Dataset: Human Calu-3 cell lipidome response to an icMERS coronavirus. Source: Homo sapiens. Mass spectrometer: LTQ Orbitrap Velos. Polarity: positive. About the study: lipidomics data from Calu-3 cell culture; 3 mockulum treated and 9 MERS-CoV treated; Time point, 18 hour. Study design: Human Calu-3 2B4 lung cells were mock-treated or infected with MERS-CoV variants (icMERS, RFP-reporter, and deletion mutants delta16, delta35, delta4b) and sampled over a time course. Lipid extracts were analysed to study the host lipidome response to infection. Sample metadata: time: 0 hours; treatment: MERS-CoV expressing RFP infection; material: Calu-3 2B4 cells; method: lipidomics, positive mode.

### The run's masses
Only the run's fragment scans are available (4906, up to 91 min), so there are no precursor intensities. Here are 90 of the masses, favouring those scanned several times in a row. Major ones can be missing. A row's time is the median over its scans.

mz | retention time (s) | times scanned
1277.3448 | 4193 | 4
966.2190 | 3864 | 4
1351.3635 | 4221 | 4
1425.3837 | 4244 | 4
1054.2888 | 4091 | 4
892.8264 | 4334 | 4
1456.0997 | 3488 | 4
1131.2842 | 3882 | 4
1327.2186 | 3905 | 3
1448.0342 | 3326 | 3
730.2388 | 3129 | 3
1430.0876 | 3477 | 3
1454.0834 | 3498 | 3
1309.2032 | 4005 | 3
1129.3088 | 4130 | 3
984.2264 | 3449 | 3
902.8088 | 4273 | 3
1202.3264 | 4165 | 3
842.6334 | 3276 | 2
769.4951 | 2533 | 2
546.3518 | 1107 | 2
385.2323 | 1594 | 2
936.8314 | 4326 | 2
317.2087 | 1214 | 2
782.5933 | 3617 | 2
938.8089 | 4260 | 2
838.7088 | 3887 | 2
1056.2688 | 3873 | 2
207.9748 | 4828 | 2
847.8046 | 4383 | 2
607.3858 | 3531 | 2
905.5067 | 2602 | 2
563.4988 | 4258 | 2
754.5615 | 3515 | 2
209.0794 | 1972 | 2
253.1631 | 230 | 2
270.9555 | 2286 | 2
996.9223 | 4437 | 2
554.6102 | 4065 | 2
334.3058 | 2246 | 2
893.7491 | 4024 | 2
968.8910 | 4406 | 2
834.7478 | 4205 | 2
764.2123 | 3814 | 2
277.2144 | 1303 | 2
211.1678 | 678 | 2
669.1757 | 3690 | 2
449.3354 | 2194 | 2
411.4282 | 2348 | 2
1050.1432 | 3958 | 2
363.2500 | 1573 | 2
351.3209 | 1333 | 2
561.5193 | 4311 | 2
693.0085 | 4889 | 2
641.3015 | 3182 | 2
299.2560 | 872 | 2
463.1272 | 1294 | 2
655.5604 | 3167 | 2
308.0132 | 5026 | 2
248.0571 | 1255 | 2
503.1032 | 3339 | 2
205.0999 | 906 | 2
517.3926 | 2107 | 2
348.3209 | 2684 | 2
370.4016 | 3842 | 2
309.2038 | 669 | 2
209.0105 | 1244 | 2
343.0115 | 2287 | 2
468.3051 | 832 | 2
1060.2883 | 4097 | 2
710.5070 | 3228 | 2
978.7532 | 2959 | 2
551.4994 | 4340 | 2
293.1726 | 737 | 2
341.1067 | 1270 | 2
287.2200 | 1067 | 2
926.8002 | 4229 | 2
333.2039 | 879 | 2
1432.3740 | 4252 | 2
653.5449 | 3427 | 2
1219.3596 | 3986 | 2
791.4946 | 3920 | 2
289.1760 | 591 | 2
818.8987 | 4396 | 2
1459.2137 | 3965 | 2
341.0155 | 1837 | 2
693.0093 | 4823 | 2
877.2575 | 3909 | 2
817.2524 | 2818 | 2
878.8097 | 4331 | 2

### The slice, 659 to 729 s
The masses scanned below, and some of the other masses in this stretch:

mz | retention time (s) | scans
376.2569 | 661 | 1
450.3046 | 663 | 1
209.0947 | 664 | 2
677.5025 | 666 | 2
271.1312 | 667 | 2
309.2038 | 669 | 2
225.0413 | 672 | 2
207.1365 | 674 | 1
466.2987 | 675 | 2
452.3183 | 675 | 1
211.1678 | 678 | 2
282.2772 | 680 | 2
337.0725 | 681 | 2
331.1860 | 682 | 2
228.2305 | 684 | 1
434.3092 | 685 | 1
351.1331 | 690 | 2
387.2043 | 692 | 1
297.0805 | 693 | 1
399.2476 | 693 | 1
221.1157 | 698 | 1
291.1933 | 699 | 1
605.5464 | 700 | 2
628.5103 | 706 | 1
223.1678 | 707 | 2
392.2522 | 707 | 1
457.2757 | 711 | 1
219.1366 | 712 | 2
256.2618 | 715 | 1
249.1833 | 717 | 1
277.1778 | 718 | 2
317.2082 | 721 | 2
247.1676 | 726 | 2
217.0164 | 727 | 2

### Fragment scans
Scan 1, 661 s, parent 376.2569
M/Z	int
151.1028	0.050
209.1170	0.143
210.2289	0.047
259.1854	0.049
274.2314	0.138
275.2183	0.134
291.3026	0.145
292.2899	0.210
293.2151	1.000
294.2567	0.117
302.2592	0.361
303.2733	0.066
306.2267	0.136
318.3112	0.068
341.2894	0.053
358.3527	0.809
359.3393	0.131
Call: Best ion formula, uncertain: C21H34N3O3+. This scan alone may not settle the call.

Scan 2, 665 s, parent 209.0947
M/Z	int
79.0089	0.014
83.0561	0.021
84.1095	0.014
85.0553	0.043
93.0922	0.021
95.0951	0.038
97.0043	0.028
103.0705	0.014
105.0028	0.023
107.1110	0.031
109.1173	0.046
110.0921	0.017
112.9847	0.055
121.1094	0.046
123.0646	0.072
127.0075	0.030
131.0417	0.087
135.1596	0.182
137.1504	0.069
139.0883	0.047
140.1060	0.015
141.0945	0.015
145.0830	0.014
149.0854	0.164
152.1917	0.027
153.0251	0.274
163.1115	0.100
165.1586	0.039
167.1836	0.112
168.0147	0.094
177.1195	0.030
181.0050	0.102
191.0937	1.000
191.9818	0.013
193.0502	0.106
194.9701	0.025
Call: Ion formula C15H13O+; adduct and structure open. This scan alone may not settle the call. Some main peaks are unassigned, so the spectrum may be mixed.

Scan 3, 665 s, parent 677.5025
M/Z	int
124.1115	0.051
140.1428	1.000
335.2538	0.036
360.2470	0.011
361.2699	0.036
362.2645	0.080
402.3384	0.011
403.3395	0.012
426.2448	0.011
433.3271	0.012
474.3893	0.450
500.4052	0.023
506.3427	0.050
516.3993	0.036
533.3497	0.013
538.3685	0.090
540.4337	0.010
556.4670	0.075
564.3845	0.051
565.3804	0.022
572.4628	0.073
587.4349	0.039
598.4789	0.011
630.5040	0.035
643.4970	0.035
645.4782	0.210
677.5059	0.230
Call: Precursor loses CH4O to 645.4782. By mass alone: 140.1428 C9H18N+, 124.1115 C8H14N+. Candidate ion formulas, none certain: C37H70N2NaO7+, score 0.11.

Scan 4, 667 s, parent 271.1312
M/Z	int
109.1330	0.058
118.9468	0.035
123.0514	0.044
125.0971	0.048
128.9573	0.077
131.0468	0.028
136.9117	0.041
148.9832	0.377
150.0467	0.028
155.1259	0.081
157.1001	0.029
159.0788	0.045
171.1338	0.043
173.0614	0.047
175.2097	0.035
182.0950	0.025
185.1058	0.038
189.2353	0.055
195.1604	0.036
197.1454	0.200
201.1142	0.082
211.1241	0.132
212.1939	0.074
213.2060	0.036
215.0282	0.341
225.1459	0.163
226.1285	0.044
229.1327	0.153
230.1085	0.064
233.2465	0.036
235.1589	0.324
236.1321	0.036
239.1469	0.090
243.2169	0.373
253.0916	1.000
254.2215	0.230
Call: Ion formula C17H19O3+; adduct and structure open. This scan alone may not settle the call. Some main peaks are unassigned, so the spectrum may be mixed.

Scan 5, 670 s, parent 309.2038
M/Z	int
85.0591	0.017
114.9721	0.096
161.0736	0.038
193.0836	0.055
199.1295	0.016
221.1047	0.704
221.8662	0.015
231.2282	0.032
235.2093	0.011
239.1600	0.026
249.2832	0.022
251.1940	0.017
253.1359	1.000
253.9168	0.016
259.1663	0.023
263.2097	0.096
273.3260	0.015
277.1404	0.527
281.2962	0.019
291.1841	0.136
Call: Ion formula C18H29O4+; adduct and structure open. This scan alone may not settle the call. Some main peaks are unassigned, so the spectrum may be mixed.

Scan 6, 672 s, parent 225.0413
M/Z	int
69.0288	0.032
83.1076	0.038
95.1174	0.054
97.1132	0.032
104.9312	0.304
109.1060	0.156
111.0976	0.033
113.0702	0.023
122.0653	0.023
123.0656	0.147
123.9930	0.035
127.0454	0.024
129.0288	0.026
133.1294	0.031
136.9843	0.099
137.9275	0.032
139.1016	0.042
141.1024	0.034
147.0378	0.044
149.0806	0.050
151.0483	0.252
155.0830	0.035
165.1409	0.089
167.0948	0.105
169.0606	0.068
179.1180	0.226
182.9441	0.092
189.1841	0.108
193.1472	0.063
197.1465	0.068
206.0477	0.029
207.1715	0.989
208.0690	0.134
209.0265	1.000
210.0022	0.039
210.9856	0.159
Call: By mass alone: 149.0806 C6H13O4+.

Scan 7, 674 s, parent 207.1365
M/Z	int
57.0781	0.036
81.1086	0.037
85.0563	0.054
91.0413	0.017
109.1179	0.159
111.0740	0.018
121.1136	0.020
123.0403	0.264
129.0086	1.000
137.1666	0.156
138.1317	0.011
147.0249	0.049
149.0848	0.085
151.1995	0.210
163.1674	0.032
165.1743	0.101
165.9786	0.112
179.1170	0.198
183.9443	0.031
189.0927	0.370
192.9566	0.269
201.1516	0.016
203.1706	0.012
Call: Ion formula C13H19O2+; adduct and structure open. This scan alone may not settle the call. Some main peaks are unassigned, so the spectrum may be mixed.

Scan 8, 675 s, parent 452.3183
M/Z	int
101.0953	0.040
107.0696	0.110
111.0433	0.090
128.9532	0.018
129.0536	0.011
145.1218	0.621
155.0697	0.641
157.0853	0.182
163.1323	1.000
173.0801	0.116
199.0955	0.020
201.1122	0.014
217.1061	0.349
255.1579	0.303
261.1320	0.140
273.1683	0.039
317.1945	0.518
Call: Likely Bis[2-(2-butoxyethoxy)ethyl] hexandioate, CCCCOCCOCCOC(=O)CCCCC(=O)OCCOCCOCCCC (C22H42O8, [M+NH4]+). (p = 0.72).
Peak formulas, by exact mass: 101.0953 C6H13O+ (piece *CCOCCCC) | 107.0696 C4H11O3+ | 111.0433 C6H7O2+ | 145.1218 C8H17O2+ (piece *CCOCCOCCCC) | 155.0697 C8H11O3+ | 157.0853 C8H13O3+ | 163.1323 C8H19O3+ (piece *OCCOCCOCCCC) | 173.0801 C8H13O4+ | 217.1061 C10H17O5+
Ranked candidates for C22H42O8 [M+NH4]+: Bis[2-(2-butoxyethoxy)ethyl] hexandioate, CCCCOCCOCCOC(=O)CCCCC(=O)OCCOCCOCCCC 72% | bis[2-[2-(2-methylpropoxy)ethoxy]ethyl] hexanedioate, CC(C)COCCOCCOC(=O)CCCCC(=O)OCCOCCOCC(C)C 7% | bis[2-(2-butoxyethoxy)ethyl] 3-methylpentanedioate, CCCCOCCOCCOC(=O)CC(C)CC(=O)OCCOCCOCCCC 3% | none of these 18%

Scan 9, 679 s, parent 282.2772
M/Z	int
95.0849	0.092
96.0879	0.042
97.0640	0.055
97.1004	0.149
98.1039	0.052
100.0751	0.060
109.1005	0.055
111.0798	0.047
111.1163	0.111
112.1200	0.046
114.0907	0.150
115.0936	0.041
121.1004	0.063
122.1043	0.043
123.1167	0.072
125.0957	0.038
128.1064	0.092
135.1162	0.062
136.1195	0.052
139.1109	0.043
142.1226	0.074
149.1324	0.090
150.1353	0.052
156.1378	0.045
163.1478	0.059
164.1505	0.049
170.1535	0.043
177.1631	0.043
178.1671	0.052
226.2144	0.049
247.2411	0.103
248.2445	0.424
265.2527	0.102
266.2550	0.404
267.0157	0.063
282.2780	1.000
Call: Ion formula C18H36NO+; adduct and structure open. (p = 0.91).
Peak formulas, by exact mass: 95.0849 C7H11+ | 97.0640 C6H9O+ | 97.1004 C7H13+ | 100.0751 C5H10NO+ | 109.1005 C8H13+ | 111.0798 C7H11O+ | 111.1163 C8H15+ | 114.0907 C6H12NO+ | 121.1004 C9H13+ | 123.1167 C9H15+ | 125.0957 C8H13O+ | 128.1064 C7H14NO+ | 135.1162 C10H15+ | 139.1109 C9H15O+ | 142.1226 C8H16NO+ | 149.1324 C11H17+ | 156.1378 C9H18NO+ | 170.1535 C10H20NO+ | 247.2411 C18H31+ loss of H2O + NH3 | 265.2527 C18H33O+ loss of NH3 | 282.2780 C18H36NO+ (precursor)

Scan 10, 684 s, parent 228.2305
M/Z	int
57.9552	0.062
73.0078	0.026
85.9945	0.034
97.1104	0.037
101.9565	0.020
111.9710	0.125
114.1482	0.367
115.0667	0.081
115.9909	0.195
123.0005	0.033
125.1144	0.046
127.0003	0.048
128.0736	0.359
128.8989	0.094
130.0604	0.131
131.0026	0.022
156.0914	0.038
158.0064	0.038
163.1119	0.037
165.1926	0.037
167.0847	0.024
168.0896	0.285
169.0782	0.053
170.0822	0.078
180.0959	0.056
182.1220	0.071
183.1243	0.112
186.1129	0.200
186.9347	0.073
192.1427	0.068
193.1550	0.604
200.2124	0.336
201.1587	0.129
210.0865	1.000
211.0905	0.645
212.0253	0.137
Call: Best ion formula, uncertain: C14H30NO+. Some main peaks are unassigned, so the spectrum may be mixed.

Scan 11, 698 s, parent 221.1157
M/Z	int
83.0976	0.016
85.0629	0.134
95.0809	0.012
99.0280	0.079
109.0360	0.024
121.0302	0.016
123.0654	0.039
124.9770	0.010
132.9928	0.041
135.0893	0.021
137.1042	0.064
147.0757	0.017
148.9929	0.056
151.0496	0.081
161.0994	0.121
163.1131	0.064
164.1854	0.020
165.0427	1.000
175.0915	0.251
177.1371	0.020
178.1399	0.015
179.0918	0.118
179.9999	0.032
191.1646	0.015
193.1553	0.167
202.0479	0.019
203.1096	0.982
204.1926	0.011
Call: Ion formula C13H17O3+; adduct and structure open. This scan alone may not settle the call. Some main peaks are unassigned, so the spectrum may be mixed.

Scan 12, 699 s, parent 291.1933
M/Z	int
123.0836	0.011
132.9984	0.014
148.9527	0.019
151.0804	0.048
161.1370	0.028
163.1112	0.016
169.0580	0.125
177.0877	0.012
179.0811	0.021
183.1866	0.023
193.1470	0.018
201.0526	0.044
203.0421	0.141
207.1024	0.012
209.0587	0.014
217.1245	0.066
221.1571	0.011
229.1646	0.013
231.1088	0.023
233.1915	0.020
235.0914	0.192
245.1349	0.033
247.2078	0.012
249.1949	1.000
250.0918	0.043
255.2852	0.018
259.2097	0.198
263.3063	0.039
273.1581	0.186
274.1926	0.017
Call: Ion formula C18H27O3+; adduct and structure open. This scan alone may not settle the call. Some main peaks are unassigned, so the spectrum may be mixed.

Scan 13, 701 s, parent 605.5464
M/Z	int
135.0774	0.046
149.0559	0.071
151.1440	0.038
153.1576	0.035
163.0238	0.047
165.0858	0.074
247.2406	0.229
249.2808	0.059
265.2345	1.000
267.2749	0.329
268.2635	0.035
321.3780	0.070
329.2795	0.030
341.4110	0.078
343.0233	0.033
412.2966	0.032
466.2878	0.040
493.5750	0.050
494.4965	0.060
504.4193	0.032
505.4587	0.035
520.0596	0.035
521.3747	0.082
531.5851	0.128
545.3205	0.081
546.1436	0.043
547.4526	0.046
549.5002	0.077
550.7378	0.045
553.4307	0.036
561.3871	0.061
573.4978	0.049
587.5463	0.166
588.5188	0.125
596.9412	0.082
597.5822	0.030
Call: Ion formula C39H73O4+; adduct and structure open. This scan alone may not settle the call.

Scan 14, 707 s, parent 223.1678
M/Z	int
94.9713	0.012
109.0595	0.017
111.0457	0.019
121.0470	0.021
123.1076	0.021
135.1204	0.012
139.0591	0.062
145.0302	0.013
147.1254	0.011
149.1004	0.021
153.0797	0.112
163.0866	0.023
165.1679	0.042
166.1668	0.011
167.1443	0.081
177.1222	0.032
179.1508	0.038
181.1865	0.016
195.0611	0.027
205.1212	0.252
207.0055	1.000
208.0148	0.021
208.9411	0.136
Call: Best ion formula, uncertain: C14H23O2+. This scan alone may not settle the call. Some main peaks are unassigned, so the spectrum may be mixed.

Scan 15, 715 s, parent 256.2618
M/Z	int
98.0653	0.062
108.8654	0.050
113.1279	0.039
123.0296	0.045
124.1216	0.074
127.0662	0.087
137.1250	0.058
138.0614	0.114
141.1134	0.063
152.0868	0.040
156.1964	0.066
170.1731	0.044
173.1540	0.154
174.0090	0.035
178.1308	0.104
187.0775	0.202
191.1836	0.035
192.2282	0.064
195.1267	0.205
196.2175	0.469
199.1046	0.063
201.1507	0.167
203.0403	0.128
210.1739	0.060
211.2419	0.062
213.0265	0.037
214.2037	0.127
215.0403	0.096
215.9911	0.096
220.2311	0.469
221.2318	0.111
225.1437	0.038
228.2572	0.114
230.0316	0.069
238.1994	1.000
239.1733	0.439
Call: Best ion formula, uncertain: C16H34NO+. Some main peaks are unassigned, so the spectrum may be mixed.

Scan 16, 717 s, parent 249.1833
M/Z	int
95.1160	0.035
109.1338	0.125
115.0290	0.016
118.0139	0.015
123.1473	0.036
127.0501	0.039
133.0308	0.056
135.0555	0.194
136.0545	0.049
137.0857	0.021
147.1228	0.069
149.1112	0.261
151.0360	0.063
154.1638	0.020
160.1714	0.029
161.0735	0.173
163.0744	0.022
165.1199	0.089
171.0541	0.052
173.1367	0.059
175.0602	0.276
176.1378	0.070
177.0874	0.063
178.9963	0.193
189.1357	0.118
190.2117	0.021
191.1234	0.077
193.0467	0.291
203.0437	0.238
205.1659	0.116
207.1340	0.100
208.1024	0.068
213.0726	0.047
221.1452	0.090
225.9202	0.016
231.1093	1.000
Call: Best ion formula, uncertain: C16H25O2+. This ion alone may not settle the call. Some main peaks are unassigned, so the spectrum may be mixed.

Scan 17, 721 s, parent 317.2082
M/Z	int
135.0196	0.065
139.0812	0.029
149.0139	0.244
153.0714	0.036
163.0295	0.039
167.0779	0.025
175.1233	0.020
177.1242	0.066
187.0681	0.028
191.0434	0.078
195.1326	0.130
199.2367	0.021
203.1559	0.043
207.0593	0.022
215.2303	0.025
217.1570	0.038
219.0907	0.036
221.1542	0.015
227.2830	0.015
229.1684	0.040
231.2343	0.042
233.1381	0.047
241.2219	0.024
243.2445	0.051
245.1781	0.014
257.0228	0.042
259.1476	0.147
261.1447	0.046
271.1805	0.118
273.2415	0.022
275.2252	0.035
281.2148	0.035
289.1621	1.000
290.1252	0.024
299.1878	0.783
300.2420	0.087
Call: Ion formula C20H29O3+; adduct and structure open. This scan alone may not settle the call. Some main peaks are unassigned, so the spectrum may be mixed.

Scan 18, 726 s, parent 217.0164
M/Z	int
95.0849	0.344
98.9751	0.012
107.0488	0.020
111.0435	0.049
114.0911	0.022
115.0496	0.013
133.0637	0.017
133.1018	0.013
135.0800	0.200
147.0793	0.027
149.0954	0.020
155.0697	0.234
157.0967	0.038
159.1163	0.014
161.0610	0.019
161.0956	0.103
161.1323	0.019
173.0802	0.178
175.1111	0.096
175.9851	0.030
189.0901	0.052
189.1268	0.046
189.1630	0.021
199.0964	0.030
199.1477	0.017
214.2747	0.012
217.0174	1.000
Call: By mass alone: 111.0435 C6H7O2+, 107.0488 C7H7O+.

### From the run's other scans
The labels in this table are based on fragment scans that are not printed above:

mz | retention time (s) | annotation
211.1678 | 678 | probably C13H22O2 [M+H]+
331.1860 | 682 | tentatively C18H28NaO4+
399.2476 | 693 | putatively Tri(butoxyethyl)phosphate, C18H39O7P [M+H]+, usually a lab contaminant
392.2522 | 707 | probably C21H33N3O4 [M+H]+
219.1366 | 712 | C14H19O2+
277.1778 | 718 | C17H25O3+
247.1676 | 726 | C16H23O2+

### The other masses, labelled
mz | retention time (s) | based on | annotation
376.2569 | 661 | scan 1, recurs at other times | tentatively C21H34N3O3+ (perhaps background, or a peak's tail)
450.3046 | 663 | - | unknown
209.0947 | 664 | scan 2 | probably C15H13O+ (the spectrum may be mixed)
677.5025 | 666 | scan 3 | unknown
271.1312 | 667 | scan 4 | probably C17H19O3+ (the spectrum may be mixed)
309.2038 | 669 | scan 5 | probably C18H29O4+ (the spectrum may be mixed)
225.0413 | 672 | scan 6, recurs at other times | unknown (perhaps background, or a peak's tail)
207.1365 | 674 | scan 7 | probably C13H19O2+ (the spectrum may be mixed)
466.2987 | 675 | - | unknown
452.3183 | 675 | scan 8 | likely Bis[2-(2-butoxyethoxy)ethyl] hexandioate, C22H42O8 [M+NH4]+, usually a lab contaminant
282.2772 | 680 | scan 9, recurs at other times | C18H36NO+ (perhaps background, or a peak's tail)
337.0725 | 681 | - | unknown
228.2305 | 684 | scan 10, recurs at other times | tentatively C14H30NO+ (the spectrum may be mixed) (perhaps background, or a peak's tail)
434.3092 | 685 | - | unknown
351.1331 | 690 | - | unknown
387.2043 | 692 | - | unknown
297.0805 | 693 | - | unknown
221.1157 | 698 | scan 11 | probably C13H17O3+ (the spectrum may be mixed)
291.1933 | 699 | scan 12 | probably C18H27O3+ (the spectrum may be mixed)
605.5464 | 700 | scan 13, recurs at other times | probably C39H73O4+ (perhaps background, or a peak's tail)
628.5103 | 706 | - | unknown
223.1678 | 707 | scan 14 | tentatively C14H23O2+ (the spectrum may be mixed)
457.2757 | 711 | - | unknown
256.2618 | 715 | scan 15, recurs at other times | tentatively C16H34NO+ (the spectrum may be mixed) (perhaps background, or a peak's tail)
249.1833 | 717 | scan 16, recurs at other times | tentatively C16H25O2+ (the spectrum may be mixed) (perhaps background, or a peak's tail)
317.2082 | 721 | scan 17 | probably C20H29O3+ (the spectrum may be mixed)
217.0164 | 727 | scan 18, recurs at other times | unknown (perhaps background, or a peak's tail)